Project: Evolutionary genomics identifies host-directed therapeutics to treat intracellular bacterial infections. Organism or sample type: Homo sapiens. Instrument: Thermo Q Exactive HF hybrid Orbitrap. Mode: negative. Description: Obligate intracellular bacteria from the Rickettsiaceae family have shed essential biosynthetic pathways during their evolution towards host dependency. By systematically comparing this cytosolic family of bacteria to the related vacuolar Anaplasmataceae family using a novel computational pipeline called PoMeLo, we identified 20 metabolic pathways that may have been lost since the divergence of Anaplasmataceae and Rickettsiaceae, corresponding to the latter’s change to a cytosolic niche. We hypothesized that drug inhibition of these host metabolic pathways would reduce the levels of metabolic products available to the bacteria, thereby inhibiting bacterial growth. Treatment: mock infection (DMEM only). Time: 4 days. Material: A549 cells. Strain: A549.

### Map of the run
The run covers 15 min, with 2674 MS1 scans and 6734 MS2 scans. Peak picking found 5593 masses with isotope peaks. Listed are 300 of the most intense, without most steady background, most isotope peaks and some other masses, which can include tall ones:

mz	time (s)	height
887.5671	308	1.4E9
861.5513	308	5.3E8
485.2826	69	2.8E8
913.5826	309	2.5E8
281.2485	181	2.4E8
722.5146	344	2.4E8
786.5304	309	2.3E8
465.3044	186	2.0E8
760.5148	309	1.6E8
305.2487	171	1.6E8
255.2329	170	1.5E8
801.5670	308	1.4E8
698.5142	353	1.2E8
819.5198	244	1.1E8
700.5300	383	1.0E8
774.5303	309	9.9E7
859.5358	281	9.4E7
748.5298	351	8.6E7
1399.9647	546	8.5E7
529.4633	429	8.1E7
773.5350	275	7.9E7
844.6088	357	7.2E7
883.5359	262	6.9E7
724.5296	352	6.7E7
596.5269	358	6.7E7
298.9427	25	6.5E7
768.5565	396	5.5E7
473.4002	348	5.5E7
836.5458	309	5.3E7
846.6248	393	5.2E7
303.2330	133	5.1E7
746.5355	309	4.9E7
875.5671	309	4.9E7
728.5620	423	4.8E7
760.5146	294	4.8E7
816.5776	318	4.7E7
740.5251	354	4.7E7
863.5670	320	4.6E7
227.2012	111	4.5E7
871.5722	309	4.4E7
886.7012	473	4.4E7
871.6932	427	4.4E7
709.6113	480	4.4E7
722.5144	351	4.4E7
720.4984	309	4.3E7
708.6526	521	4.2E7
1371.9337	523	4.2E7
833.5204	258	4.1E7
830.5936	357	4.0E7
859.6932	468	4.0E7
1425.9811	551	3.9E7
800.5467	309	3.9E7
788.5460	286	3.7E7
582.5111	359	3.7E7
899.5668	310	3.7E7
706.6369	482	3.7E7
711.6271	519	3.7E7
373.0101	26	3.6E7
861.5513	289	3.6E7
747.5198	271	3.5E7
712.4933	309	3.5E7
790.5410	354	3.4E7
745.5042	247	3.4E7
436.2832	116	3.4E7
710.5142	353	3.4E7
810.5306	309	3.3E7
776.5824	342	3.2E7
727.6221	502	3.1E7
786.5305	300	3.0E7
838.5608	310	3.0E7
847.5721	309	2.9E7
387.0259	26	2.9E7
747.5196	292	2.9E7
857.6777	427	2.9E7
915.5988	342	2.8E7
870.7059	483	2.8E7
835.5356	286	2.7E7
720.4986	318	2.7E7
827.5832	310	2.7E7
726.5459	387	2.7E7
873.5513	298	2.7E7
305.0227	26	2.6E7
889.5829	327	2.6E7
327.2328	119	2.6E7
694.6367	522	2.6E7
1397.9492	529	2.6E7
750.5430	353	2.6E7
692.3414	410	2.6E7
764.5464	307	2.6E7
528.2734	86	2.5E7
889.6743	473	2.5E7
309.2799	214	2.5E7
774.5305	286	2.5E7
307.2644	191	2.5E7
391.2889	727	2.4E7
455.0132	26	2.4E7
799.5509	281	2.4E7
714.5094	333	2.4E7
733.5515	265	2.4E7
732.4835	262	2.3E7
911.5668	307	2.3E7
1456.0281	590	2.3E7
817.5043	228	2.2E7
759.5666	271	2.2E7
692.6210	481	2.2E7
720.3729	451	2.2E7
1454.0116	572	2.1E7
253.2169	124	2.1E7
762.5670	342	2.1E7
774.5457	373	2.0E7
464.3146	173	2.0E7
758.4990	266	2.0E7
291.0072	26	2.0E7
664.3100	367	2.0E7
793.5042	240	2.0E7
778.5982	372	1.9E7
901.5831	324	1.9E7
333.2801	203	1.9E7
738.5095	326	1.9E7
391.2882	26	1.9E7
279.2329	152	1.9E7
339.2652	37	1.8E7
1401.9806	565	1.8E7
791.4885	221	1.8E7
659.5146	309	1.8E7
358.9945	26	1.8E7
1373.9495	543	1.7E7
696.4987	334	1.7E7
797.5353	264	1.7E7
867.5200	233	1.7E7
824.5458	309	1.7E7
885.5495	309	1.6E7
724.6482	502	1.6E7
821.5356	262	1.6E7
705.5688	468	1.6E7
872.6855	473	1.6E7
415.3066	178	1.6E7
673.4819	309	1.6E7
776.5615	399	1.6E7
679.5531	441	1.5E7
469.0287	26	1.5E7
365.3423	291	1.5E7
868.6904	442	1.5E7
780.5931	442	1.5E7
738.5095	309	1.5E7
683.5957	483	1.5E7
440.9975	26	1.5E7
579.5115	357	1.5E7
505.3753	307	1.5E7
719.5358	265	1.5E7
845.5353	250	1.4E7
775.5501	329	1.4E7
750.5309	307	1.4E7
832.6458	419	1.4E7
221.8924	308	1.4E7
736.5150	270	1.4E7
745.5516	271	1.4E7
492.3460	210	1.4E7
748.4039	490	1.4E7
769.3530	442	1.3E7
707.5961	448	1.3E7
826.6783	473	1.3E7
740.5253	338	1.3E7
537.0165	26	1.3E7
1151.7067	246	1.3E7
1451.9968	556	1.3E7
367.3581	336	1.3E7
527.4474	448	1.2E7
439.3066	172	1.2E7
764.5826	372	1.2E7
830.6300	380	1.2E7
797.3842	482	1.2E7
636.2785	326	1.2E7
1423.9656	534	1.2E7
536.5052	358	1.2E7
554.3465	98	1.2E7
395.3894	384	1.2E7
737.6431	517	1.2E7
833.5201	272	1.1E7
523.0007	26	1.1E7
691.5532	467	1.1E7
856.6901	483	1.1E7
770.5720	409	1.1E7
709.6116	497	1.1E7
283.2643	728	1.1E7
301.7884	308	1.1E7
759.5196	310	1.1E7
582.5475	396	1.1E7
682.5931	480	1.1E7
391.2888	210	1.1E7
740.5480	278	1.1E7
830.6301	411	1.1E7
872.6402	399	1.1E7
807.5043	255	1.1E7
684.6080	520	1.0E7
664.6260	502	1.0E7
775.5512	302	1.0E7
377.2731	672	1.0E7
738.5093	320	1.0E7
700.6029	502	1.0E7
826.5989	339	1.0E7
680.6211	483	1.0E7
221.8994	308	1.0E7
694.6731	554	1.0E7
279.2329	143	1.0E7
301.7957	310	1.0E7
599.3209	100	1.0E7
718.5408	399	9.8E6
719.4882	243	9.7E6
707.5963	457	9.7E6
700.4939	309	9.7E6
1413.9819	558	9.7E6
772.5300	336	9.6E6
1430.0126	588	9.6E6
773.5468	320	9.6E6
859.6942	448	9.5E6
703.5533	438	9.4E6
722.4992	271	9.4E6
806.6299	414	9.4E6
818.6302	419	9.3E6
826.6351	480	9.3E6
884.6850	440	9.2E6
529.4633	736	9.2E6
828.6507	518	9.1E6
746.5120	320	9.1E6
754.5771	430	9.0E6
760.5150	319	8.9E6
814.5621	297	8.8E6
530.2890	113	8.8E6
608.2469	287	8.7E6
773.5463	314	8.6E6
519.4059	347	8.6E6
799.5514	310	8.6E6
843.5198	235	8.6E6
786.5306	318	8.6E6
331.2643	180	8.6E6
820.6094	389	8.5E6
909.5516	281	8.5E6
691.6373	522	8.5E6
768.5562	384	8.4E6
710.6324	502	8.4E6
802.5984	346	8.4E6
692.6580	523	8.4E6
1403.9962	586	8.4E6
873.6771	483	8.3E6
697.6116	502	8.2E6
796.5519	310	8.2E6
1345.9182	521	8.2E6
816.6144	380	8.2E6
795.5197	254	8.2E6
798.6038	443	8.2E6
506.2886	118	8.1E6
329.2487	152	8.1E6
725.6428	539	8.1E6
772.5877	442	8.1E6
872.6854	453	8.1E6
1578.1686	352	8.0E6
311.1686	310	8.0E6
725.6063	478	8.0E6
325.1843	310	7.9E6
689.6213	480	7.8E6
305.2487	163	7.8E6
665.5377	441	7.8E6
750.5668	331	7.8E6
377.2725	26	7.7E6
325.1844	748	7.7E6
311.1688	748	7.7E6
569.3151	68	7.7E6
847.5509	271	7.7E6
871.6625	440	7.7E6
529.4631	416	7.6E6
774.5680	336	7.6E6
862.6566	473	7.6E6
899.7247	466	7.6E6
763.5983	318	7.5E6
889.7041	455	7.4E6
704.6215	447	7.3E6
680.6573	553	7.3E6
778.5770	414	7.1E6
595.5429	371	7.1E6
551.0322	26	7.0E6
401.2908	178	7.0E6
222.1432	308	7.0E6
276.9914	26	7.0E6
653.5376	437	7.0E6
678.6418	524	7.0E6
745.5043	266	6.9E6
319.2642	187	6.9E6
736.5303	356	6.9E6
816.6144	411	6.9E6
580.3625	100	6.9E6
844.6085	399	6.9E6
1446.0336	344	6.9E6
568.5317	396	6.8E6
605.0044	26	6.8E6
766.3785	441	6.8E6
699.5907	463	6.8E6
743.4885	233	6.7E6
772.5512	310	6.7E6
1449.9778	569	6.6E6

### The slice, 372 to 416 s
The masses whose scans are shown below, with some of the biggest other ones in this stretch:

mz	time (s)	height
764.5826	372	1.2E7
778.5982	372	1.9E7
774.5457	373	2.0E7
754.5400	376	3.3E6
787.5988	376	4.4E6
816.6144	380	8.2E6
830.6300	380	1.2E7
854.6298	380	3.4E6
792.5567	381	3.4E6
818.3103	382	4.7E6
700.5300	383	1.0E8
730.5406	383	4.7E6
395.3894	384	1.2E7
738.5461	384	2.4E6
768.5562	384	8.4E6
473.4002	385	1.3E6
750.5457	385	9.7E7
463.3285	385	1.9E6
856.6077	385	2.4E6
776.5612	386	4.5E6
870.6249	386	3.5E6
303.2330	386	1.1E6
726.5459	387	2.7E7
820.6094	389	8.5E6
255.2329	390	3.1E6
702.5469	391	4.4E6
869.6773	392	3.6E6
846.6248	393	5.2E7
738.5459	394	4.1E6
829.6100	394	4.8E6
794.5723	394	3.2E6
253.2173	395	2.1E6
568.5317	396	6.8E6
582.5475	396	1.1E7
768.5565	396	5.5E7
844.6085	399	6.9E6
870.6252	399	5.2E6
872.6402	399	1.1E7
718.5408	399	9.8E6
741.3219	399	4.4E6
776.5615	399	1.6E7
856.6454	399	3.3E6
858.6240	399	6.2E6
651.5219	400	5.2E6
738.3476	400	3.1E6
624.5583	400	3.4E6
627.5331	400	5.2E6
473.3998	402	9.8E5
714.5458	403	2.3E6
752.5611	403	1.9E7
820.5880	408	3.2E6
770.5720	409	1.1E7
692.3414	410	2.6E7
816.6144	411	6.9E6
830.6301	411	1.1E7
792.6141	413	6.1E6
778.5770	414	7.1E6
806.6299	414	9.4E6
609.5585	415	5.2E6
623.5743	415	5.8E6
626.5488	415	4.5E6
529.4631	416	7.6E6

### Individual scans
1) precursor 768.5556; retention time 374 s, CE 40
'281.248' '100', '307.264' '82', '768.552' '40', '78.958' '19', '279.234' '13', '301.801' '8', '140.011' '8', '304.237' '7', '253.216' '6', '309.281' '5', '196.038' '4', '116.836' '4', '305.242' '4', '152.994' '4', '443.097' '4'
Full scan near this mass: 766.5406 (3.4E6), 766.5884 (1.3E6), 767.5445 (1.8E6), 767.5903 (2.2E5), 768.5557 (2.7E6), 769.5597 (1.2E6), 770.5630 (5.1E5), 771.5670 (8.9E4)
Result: [M-H]- of PE 18:1_20:2, C43H80NO8P (rule-based lipid annotation).

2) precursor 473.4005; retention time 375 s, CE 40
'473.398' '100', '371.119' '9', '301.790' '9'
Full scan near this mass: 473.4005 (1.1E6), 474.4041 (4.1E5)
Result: Best ion formula, uncertain: C31H53O3-. This scan alone may not settle the call.

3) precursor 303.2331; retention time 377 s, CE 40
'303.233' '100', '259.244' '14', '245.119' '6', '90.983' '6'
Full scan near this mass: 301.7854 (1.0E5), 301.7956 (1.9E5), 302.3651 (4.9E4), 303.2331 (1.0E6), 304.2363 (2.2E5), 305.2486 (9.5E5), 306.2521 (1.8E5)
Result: Best ion formula, uncertain: C20H31O2-. Possibly formed in the source. Estimated probability 0.87.

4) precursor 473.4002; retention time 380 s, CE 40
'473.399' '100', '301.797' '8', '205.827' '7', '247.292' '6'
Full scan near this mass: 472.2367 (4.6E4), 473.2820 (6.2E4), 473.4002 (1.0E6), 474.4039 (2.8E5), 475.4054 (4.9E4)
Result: Best ion formula, uncertain: C31H53O3-. This scan alone may not settle the call.

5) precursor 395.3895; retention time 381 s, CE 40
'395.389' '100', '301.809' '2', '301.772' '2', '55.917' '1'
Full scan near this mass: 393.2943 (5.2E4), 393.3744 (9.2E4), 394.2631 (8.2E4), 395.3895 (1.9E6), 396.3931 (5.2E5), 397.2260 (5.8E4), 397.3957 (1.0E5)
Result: Best ion formula, uncertain: C26H51O2-. Possibly formed in the source.

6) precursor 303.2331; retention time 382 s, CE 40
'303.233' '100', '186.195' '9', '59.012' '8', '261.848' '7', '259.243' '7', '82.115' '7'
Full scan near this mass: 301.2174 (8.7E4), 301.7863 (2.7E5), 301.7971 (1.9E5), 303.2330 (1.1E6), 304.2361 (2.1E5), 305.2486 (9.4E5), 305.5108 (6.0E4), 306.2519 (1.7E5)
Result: Mass differences fit CO2 to 259.243. The ion is C20H31O2-. This scan alone may not settle the call.

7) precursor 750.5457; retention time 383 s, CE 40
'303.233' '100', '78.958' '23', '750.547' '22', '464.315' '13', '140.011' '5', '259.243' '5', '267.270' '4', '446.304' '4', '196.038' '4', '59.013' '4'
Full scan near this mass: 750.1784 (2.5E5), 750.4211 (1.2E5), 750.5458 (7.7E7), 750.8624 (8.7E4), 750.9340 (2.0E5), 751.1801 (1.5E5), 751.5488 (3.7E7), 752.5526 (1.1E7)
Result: The ion is C43H77NO7P-. Estimated probability 1.00.

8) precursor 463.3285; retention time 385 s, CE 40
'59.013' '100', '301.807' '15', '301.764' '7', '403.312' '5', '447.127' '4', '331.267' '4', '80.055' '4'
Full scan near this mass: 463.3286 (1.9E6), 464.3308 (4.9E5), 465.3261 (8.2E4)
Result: Best ion formula, uncertain: C24H47O8-. This scan alone may not settle the call.

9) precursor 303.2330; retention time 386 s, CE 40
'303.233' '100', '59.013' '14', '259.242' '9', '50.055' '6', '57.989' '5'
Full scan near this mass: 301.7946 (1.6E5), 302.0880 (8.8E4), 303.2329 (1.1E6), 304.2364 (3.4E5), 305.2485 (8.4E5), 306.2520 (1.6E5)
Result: Mass differences fit CO2 to 259.242. Likely formula C20H32O2 ([M-H]-, ion C20H31O2-). This scan alone may not settle the call. Estimated probability 0.82.

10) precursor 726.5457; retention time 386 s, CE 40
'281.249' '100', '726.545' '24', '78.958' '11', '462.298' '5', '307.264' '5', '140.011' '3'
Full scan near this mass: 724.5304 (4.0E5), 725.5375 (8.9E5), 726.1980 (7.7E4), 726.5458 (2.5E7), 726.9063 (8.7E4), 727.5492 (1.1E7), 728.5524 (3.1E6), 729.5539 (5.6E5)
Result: Likely formula C41H78NO7P ([M-H]-, ion C41H77NO7P-). Estimated probability 0.98.

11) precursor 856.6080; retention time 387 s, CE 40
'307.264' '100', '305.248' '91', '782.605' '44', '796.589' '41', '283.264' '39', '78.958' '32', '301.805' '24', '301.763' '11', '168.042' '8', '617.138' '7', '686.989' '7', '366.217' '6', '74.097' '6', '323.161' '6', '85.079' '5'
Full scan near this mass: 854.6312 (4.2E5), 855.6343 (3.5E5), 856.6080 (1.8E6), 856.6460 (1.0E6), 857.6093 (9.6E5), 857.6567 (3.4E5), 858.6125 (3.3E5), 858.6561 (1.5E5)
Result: Lipid: PC 18:0_20:3 (C46H86NO8P, [M+HCOO]-). Chain lengths come from the fragments; sn-positions and double-bond positions are open.

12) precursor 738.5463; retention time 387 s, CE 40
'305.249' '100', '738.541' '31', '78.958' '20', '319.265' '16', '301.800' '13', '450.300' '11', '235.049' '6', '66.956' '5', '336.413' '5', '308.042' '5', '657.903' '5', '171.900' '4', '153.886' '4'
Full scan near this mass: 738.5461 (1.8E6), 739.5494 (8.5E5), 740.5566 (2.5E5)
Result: A weak lead: PC O-34:4, C42H78NO7P, [M-H]-. This scan alone may not settle the call. Estimated probability 0.69.

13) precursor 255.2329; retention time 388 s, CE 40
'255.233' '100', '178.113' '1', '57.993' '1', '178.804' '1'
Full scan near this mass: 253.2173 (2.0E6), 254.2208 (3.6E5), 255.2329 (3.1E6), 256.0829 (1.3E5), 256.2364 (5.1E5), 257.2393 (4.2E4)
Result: Best ion formula, uncertain: C16H31O2-. This scan alone may not settle the call.

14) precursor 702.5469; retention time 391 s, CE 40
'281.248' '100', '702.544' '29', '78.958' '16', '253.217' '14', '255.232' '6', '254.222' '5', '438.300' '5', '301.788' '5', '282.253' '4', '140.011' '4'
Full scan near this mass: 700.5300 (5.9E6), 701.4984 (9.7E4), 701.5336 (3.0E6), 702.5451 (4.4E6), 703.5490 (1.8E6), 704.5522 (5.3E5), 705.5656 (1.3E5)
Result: Likely formula C39H78NO7P ([M-H]-, ion C39H77NO7P-). Estimated probability 0.98.

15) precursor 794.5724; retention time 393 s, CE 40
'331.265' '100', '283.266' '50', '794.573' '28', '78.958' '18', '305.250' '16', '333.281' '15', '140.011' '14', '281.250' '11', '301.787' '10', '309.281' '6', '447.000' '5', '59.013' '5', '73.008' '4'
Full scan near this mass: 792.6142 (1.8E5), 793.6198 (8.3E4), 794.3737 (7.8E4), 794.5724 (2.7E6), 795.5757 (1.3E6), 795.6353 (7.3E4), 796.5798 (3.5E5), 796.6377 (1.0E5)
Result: phosphatidylethanolamine; PE 18:0_22:4; C45H82NO8P; [M-H]-.

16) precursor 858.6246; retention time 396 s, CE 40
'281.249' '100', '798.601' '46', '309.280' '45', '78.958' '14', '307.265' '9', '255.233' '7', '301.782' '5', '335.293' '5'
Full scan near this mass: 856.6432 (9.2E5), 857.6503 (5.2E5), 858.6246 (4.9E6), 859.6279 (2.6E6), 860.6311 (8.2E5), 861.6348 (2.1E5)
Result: PC 18:1_20:1, C46H88NO8P, [M+HCOO]-; phosphatidylcholine by its class-specific fragments.

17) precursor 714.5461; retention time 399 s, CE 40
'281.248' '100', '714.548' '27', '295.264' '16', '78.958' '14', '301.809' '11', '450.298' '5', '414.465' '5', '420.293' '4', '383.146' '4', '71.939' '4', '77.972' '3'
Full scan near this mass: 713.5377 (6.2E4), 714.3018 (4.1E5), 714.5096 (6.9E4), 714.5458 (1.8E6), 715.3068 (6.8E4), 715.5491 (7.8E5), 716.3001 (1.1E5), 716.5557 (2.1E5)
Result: Likely formula C40H78NO7P ([M-H]-, ion C40H77NO7P-). Estimated probability 0.92. Class: Glycerophospholipids. This scan alone may not settle the call.

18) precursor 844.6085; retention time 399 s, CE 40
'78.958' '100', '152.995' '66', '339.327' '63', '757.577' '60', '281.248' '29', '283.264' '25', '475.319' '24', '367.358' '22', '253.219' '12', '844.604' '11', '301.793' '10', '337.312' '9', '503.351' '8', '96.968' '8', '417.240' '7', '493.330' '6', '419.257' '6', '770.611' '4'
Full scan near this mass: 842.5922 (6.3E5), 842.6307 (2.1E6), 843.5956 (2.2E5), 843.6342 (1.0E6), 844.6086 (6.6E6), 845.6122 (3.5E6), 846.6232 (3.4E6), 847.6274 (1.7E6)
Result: [M-H]- of PS 18:1_22:0, C46H88NO10P (rule-based lipid annotation).

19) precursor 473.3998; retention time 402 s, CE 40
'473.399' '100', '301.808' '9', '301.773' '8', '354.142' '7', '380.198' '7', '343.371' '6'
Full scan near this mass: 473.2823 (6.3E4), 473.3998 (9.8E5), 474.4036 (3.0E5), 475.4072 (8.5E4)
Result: Best ion formula, uncertain: C31H53O3-. This scan alone may not settle the call.

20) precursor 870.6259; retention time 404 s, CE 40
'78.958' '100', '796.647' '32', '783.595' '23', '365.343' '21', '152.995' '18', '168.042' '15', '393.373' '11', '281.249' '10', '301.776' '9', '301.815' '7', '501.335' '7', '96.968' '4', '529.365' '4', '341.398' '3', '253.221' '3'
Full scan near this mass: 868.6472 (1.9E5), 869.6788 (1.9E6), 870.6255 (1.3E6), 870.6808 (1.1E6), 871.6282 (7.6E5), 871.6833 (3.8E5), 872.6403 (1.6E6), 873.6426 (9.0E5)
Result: Best ion formula, uncertain: C48H89NO10P-. This scan alone may not settle the call.

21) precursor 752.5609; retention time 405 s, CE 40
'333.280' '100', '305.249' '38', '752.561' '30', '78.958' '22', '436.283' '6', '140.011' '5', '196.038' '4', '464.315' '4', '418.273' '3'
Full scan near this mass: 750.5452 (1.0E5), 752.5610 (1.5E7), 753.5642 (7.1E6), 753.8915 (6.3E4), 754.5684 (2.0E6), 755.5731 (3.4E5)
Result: The ion is C43H79NO7P-. This scan alone may not settle the call. Estimated probability 0.98.

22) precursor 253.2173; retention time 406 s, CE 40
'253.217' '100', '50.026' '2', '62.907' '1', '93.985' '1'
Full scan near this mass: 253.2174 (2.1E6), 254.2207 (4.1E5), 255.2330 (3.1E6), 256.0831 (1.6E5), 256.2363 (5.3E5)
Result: Best ion formula, uncertain: C16H29O2-. This scan alone may not settle the call.

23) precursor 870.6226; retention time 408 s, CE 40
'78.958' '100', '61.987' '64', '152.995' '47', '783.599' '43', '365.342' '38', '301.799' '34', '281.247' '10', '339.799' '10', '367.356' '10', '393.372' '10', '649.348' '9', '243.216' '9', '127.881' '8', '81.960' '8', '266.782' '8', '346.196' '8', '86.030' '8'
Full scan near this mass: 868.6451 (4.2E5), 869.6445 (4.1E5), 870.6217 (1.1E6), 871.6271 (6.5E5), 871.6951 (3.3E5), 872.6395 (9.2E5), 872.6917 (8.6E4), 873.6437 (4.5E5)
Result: Best ion formula, uncertain: C48H89NO10P-. This scan alone may not settle the call.

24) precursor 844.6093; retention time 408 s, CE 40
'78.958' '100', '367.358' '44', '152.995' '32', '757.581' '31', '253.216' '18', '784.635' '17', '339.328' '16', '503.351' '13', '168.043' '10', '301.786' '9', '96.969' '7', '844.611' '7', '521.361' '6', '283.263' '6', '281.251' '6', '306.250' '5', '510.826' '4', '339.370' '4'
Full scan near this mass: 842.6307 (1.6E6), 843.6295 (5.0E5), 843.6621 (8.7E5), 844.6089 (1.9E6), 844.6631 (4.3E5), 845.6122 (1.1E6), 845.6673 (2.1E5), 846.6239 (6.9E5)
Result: The ion is C46H87NO10P-. This scan alone may not settle the call.

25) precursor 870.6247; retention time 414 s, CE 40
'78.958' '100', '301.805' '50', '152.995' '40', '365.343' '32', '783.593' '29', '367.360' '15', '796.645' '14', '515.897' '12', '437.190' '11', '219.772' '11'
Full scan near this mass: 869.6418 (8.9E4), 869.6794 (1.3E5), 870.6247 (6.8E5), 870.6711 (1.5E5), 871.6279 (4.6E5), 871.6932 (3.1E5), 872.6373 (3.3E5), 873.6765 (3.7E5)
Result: The ion is C48H89NO10P-.

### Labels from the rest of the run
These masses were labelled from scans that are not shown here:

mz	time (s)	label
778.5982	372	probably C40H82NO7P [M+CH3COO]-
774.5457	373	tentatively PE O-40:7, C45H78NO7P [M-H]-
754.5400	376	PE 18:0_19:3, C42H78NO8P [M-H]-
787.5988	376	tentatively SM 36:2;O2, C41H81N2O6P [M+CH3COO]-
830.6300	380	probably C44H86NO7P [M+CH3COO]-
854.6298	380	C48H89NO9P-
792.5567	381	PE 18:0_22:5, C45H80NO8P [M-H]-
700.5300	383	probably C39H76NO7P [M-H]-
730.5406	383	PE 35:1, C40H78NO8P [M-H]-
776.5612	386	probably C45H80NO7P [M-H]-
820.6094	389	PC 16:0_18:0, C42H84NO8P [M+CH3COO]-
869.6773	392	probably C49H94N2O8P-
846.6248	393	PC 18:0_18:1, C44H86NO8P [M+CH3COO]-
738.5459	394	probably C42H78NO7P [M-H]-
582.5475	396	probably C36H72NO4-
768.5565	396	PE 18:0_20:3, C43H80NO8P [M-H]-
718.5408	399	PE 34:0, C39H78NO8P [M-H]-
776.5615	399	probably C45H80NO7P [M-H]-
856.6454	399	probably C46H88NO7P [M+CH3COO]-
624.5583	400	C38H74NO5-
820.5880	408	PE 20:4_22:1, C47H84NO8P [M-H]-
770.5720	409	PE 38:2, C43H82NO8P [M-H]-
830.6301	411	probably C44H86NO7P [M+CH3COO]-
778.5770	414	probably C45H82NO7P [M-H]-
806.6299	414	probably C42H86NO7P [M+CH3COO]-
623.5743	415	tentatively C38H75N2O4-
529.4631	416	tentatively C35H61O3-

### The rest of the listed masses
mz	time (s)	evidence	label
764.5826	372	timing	probably [M+HCOO]- of the molecule that gives 778.5982 (C40H82NO7P)
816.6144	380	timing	probably [M+HCOO]- of the molecule that gives 830.6300 (C44H86NO7P)
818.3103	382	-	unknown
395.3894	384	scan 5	tentatively C26H51O2-
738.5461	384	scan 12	tentatively PC O-34:4, C42H78NO7P [M-H]-
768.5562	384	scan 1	PE 18:1_20:2, C43H80NO8P [M-H]-
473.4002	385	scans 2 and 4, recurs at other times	tentatively C31H53O3- (perhaps background, or a peak's tail)
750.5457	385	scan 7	C43H77NO7P-
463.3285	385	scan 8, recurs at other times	tentatively C24H47O8- (perhaps background, or a peak's tail)
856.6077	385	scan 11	PC 18:0_20:3, C46H86NO8P [M+HCOO]-
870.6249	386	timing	probably [M+CH3COO]- of the molecule that gives 856.6077 (PC 18:0_20:3)
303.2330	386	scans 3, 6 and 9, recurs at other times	probably C20H32O2 [M-H]- (perhaps background, or a peak's tail)
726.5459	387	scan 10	probably C41H78NO7P [M-H]-
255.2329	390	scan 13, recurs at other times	tentatively C16H31O2- (perhaps background, or a peak's tail)
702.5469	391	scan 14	probably C39H78NO7P [M-H]-
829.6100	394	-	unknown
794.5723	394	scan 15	PE 18:0_22:4, C45H82NO8P [M-H]-
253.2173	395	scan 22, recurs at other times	tentatively C16H29O2- (perhaps background, or a peak's tail)
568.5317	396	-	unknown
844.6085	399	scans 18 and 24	PS 18:1_22:0, C46H88NO10P [M-H]-
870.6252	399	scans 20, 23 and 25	tentatively C48H89NO10P-
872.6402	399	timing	probably [M+CH3COO]- of the molecule that gives 858.6240 (PC 18:1_20:1)
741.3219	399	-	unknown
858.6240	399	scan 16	PC 18:1_20:1, C46H88NO8P [M+HCOO]-
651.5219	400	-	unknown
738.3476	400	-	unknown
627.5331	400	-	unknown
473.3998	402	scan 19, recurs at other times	tentatively C31H53O3- (perhaps background, or a peak's tail)
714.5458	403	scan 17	probably C40H78NO7P [M-H]-
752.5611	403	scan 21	probably C43H79NO7P-
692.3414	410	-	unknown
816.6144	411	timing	probably [M+HCOO]- of the molecule that gives 830.6301 (C44H86NO7P)
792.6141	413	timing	probably [M+HCOO]- of the molecule that gives 806.6299 (C42H86NO7P)
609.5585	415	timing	probably [M+HCOO]- of the molecule that gives 623.5743 (tentatively C36H72N2O2)
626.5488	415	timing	probably [M+NO3]- of the molecule that gives 623.5743 (tentatively C36H72N2O2)

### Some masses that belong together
- At 372 s, 2 masses probably come from one molecule, C40H82NO7P: 778.5982 [M+CH3COO]- and 764.5826 [M+HCOO]-.
- At 380 s, 2 masses probably come from one molecule, C44H86NO7P: 830.6300 [M+CH3COO]- and 816.6144 [M+HCOO]-.
- At 385 s, 2 masses probably come from one molecule, PC 18:0_20:3 (C46H86NO8P): 856.6077 [M+HCOO]- and 870.6249 [M+CH3COO]-.
- At 399 s, 2 masses probably come from one molecule, PC 18:1_20:1 (C46H88NO8P): 858.6240 [M+HCOO]- and 872.6402 [M+CH3COO]-.
- At 411 s, 2 masses probably come from one molecule, C44H86NO7P: 830.6301 [M+CH3COO]- and 816.6144 [M+HCOO]-.
- At 414 s, 2 masses probably come from one molecule, C42H86NO7P: 806.6299 [M+CH3COO]- and 792.6141 [M+HCOO]-.
- At 415 s, 3 masses probably come from one molecule, C36H72N2O2: 623.5743 [M+CH3COO]-, 609.5585 [M+HCOO]- and 626.5488 [M+NO3]-.